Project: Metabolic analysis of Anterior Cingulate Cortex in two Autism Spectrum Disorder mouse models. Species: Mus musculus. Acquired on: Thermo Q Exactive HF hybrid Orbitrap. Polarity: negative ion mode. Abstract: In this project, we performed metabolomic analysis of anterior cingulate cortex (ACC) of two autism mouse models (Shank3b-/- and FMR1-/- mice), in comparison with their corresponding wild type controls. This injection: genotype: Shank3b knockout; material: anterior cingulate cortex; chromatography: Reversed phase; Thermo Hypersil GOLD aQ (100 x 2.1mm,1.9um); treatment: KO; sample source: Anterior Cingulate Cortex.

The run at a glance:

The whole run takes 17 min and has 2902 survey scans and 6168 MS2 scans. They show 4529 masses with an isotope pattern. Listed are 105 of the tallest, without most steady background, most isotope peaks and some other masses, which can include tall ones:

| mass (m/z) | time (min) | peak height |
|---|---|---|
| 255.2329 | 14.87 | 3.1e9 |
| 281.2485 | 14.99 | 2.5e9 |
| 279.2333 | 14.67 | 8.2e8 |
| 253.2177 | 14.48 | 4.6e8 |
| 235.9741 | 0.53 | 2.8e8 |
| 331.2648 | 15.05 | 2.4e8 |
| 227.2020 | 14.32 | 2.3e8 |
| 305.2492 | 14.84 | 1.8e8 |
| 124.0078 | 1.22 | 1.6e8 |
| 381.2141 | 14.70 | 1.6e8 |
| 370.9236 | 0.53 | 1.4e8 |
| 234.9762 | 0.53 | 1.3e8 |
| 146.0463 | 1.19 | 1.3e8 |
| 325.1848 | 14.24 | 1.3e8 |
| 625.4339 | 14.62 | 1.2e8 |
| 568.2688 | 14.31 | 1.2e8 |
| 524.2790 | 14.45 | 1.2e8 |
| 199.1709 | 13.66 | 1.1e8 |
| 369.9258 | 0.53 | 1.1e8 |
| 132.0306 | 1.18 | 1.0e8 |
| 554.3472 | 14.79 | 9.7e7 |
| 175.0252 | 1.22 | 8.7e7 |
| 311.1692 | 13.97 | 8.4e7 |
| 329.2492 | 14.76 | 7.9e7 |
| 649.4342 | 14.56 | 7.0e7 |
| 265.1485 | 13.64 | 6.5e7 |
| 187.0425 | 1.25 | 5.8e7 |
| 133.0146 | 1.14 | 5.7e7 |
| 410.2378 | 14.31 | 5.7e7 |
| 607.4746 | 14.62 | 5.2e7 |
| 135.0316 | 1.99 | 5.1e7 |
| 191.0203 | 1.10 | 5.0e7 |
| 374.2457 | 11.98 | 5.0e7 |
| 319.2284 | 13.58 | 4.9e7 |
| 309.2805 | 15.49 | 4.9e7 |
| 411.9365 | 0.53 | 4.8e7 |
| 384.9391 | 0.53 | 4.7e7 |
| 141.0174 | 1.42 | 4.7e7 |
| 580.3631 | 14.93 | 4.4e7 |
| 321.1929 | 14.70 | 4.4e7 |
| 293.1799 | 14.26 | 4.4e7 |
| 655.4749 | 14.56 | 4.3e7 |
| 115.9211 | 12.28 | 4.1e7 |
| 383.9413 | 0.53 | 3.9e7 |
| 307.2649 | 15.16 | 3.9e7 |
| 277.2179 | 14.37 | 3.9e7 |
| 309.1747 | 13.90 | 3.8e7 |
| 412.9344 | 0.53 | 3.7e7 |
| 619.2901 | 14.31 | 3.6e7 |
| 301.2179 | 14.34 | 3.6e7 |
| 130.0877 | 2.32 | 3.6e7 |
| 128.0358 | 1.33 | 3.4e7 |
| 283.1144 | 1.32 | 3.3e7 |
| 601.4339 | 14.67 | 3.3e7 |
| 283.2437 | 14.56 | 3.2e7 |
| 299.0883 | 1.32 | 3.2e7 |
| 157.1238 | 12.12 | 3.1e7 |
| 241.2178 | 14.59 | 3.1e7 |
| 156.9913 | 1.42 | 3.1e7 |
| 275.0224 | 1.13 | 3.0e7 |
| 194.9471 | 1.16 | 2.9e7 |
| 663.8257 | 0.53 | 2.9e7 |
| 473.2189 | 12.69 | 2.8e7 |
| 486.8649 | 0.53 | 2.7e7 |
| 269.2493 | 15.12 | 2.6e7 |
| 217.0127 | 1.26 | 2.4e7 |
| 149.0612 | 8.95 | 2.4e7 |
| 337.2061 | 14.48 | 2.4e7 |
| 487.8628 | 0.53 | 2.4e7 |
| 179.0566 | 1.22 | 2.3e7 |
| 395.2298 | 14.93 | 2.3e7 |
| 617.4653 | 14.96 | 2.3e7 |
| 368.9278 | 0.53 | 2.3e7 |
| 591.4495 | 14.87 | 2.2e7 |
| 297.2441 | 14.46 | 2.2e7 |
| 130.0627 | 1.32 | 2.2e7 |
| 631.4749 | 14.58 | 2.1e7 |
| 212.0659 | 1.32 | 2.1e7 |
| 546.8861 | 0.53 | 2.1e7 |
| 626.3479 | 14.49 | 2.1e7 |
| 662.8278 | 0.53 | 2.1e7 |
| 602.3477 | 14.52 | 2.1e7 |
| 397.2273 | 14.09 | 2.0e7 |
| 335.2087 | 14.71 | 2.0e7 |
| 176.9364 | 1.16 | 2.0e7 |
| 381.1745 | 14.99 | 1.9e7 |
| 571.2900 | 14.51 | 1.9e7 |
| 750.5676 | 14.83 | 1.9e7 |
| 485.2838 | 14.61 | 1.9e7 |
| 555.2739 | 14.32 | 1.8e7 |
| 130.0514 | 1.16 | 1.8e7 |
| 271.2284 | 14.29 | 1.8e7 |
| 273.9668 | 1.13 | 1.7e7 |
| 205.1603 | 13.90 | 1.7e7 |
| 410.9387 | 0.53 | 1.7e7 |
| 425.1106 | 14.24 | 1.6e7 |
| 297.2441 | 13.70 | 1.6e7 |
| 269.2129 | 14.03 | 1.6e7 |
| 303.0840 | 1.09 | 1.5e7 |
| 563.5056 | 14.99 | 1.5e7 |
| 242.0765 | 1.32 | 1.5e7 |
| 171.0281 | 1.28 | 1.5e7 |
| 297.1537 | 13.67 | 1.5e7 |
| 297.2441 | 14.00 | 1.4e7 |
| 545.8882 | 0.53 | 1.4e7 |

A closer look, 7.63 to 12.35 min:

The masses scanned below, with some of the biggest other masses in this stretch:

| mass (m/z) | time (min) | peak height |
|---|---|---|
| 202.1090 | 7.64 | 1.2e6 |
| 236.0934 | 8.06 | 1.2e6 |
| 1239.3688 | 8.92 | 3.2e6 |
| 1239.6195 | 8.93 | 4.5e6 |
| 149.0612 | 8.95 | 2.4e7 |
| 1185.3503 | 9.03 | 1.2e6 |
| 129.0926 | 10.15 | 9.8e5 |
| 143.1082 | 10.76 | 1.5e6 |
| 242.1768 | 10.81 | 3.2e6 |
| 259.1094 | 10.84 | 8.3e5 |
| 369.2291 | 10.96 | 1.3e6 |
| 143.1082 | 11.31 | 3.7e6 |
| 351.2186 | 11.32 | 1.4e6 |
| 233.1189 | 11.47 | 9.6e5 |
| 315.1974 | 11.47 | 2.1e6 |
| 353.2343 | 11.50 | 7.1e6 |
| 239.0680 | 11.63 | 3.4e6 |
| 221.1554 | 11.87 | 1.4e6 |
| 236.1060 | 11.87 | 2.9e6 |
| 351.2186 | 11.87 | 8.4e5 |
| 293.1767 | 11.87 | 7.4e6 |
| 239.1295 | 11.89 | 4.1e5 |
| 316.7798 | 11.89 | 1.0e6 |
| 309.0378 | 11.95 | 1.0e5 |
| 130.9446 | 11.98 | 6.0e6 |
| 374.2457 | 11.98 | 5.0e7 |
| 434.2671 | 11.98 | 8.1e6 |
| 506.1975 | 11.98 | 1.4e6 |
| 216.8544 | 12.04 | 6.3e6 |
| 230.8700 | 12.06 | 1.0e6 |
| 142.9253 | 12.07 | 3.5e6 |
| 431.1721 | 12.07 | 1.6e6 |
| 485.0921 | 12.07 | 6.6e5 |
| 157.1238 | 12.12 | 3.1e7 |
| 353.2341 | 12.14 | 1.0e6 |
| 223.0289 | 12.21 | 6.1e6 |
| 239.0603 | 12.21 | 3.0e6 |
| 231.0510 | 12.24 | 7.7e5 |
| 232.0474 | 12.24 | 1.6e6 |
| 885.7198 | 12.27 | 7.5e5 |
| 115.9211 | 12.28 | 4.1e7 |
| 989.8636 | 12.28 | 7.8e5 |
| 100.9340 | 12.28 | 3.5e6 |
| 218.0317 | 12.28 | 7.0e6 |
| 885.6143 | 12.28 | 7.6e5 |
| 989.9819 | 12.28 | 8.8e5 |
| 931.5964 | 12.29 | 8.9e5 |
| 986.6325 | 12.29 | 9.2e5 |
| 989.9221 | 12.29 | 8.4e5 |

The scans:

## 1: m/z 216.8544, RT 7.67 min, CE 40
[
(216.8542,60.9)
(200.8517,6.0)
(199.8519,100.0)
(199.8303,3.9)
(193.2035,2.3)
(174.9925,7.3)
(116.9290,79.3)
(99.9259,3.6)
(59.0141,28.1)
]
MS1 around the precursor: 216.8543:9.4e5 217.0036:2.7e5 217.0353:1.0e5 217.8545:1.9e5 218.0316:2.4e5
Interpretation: Reads as inorganic or metal-containing ion. Estimated probability 0.80.

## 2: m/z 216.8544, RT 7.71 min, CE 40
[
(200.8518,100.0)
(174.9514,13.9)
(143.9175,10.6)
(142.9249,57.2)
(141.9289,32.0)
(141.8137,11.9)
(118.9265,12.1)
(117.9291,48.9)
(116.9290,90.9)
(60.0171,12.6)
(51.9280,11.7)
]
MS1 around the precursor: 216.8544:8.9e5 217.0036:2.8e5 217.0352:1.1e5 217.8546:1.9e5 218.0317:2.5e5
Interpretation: Reads as inorganic or metal-containing ion. Estimated probability 0.80.

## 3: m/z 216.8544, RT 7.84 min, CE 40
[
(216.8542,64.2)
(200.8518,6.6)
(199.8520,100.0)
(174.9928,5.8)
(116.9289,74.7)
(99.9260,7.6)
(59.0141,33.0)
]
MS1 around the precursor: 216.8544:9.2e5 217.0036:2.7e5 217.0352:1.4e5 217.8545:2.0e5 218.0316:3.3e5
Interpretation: Reads as inorganic or metal-containing ion. Estimated probability 0.80.

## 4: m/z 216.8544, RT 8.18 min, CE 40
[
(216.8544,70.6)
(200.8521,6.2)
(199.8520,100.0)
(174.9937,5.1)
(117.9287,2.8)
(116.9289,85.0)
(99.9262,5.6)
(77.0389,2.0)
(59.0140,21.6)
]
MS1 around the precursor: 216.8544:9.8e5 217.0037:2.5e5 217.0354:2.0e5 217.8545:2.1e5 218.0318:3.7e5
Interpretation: Reads as inorganic or metal-containing ion. Estimated probability 0.80.

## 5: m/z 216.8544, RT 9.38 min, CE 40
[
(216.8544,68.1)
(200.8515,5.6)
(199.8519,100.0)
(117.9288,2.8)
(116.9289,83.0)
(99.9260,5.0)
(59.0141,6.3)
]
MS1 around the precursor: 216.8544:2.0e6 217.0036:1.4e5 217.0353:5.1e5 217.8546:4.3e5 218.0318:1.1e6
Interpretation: Reads as inorganic or metal-containing ion. Estimated probability 0.80.

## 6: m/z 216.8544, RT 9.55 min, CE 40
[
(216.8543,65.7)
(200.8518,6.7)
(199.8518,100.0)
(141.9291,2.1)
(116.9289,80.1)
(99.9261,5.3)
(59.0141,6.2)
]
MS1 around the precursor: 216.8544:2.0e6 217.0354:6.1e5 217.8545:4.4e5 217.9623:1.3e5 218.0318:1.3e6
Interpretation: Reads as inorganic or metal-containing ion. Estimated probability 0.80.

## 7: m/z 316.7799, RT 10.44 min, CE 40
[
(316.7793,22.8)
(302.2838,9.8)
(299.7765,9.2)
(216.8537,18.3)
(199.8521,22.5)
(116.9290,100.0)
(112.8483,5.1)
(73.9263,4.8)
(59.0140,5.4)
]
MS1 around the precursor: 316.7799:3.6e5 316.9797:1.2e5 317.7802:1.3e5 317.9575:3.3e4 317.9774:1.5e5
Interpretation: Reads as inorganic or metal-containing ion. Estimated probability 0.80.

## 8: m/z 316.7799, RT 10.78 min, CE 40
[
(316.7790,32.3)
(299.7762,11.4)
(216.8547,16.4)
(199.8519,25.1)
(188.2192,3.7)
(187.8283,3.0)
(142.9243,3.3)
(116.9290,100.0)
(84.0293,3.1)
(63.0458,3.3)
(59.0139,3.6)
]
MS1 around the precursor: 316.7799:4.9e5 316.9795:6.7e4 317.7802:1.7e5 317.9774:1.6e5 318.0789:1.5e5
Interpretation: Reads as inorganic or metal-containing ion. Estimated probability 0.80.

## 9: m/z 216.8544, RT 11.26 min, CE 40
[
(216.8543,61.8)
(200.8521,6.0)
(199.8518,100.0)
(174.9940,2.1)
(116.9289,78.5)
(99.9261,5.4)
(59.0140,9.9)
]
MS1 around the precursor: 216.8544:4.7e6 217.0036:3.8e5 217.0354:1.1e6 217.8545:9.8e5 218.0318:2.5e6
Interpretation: Reads as inorganic or metal-containing ion. Estimated probability 0.80.

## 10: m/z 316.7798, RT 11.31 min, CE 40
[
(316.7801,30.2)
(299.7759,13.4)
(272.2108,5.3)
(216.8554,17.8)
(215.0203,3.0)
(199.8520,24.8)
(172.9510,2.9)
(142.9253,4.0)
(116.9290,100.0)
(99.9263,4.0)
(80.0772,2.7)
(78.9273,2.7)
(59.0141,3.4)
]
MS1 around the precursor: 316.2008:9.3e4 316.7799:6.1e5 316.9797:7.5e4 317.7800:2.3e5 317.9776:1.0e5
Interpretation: Reads as inorganic or metal-containing ion. Estimated probability 0.80.

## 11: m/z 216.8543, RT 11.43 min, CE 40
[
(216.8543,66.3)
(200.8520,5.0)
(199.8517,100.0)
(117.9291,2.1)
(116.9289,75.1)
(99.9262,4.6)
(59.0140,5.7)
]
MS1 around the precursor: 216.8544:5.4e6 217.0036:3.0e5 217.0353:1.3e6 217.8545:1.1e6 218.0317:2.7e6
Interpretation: Reads as inorganic or metal-containing ion. Estimated probability 0.80.

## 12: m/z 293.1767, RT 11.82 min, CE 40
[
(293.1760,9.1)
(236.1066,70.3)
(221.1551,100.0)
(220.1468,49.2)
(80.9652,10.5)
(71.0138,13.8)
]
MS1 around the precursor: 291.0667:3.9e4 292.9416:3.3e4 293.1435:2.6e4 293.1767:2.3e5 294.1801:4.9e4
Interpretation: Precursor ion composition C17H25O4-; no structure assigned.
Assigned peaks:
71.0138 C3H3O2-
220.1468 C14H20O2-•
221.1551 C14H21O2- (C3H4O2 lost)
236.1066 C13H16O4-•
293.1760 precursor

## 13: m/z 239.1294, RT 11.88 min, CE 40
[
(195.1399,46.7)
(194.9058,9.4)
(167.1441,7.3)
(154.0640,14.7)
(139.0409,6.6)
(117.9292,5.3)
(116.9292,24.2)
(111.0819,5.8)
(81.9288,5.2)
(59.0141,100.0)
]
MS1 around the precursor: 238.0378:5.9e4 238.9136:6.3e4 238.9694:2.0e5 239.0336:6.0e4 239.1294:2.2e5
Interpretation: Ion formula C13H19O4-; adduct and structure open. Estimated probability 0.99.
Assigned peaks:
59.0141 C2H3O2-
111.0819 C7H11O-
139.0409 C7H7O3-
154.0640 C8H10O3-•
167.1441 C11H19O- (C2O3 lost)
195.1399 C12H19O2- (CO2 lost)

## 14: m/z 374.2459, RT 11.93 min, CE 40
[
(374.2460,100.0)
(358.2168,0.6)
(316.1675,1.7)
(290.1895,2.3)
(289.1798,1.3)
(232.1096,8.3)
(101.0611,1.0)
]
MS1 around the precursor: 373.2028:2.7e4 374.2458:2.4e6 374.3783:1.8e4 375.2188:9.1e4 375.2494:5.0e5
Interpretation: Ion formula C21H32N3O3-; adduct and structure open. Estimated probability 0.90. Class: Benzene and substituted derivatives.
Assigned peaks:
101.0611 C5H9O2-
232.1096 C12H14N3O2-
289.1798 C16H23N3O2-•
290.1895 C18H26O3-•
316.1675 C17H22N3O3- (C4H10 lost)
374.2460 precursor

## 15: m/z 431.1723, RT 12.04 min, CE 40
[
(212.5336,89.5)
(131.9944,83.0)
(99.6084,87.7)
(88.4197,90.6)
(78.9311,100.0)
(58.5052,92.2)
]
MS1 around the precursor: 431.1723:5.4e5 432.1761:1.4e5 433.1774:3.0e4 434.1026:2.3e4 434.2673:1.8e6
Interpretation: Ion formula probably C23H27O8-. Another ion of the same compound would help confirm this. Some main peaks are unassigned, so the spectrum may be mixed.

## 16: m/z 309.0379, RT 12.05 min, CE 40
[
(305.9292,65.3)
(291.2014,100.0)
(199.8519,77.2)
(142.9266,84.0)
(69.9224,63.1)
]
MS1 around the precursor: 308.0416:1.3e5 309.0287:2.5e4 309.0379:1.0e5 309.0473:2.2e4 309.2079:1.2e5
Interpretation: Reads as inorganic or metal-containing ion. Estimated probability 0.65. The spectrum may be mixed.

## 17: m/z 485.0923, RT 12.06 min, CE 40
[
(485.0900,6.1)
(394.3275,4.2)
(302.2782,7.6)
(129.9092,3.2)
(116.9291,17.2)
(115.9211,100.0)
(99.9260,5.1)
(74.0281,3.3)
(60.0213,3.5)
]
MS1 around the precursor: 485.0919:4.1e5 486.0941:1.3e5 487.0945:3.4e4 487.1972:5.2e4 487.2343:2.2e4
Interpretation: Reads as inorganic or metal-containing ion. Estimated probability 0.80.

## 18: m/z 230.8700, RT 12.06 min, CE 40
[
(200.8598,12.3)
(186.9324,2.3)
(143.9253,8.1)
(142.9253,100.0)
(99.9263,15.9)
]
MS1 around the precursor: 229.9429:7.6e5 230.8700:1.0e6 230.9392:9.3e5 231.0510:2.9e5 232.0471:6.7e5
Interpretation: Reads as inorganic or metal-containing ion. Estimated probability 0.80. The spectrum may be mixed.

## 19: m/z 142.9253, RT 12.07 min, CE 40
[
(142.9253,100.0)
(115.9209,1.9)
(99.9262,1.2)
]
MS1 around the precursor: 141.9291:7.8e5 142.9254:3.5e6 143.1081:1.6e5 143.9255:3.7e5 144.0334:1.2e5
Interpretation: Ion formula probably C3BrN2-.

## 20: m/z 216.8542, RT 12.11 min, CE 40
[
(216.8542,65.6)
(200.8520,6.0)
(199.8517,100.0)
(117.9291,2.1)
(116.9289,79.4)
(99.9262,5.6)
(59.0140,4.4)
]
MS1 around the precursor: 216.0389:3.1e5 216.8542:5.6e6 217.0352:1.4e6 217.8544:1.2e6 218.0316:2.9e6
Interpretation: Reads as inorganic or metal-containing ion. Estimated probability 0.80.

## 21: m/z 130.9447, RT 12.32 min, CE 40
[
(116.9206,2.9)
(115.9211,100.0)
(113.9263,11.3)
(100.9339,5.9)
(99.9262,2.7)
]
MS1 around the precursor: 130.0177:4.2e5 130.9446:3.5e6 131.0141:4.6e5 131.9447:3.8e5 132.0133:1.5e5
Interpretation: Reads as inorganic or metal-containing ion. Estimated probability 0.80.

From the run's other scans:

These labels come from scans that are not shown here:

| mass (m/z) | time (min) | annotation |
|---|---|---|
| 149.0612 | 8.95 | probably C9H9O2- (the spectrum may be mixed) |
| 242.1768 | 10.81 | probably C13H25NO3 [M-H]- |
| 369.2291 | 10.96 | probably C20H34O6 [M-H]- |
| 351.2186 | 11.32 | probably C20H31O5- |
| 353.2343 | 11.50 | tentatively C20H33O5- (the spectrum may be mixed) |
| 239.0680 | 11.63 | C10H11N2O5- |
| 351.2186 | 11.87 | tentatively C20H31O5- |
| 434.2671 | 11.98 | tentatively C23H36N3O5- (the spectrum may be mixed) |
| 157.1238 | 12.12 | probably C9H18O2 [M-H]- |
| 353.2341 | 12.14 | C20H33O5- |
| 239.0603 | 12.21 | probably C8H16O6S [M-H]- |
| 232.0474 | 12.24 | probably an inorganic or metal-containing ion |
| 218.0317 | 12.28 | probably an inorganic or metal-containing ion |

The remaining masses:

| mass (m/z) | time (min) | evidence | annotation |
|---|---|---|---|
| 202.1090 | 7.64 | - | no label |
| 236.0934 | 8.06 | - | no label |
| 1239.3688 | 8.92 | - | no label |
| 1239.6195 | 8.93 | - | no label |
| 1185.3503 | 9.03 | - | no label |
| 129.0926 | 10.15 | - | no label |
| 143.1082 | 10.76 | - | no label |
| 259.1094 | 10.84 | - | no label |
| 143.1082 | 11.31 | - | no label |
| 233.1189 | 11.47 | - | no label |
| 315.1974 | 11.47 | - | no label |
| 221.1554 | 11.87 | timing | probably an in-source fragment of the molecule that gives 293.1767 (C17H25O4-) |
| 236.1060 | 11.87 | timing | probably an in-source fragment of the molecule that gives 293.1767 (C17H25O4-) |
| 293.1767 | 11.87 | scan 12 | C17H25O4- |
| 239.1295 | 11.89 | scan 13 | C13H19O4- |
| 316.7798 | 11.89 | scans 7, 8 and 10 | probably an inorganic or metal-containing ion |
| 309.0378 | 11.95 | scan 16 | probably an inorganic or metal-containing ion |
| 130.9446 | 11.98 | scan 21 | probably an inorganic or metal-containing ion |
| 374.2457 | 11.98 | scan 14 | C21H32N3O3- |
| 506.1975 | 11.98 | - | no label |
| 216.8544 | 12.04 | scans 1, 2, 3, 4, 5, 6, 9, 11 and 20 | probably an inorganic or metal-containing ion |
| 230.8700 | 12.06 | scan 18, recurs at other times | probably an inorganic or metal-containing ion (perhaps background, or a peak's tail) |
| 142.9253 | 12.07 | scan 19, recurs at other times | tentatively C3BrN2- (perhaps background, or a peak's tail) |
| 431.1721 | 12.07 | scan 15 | tentatively C23H27O8- (the spectrum may be mixed) |
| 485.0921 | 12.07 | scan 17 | probably an inorganic or metal-containing ion |
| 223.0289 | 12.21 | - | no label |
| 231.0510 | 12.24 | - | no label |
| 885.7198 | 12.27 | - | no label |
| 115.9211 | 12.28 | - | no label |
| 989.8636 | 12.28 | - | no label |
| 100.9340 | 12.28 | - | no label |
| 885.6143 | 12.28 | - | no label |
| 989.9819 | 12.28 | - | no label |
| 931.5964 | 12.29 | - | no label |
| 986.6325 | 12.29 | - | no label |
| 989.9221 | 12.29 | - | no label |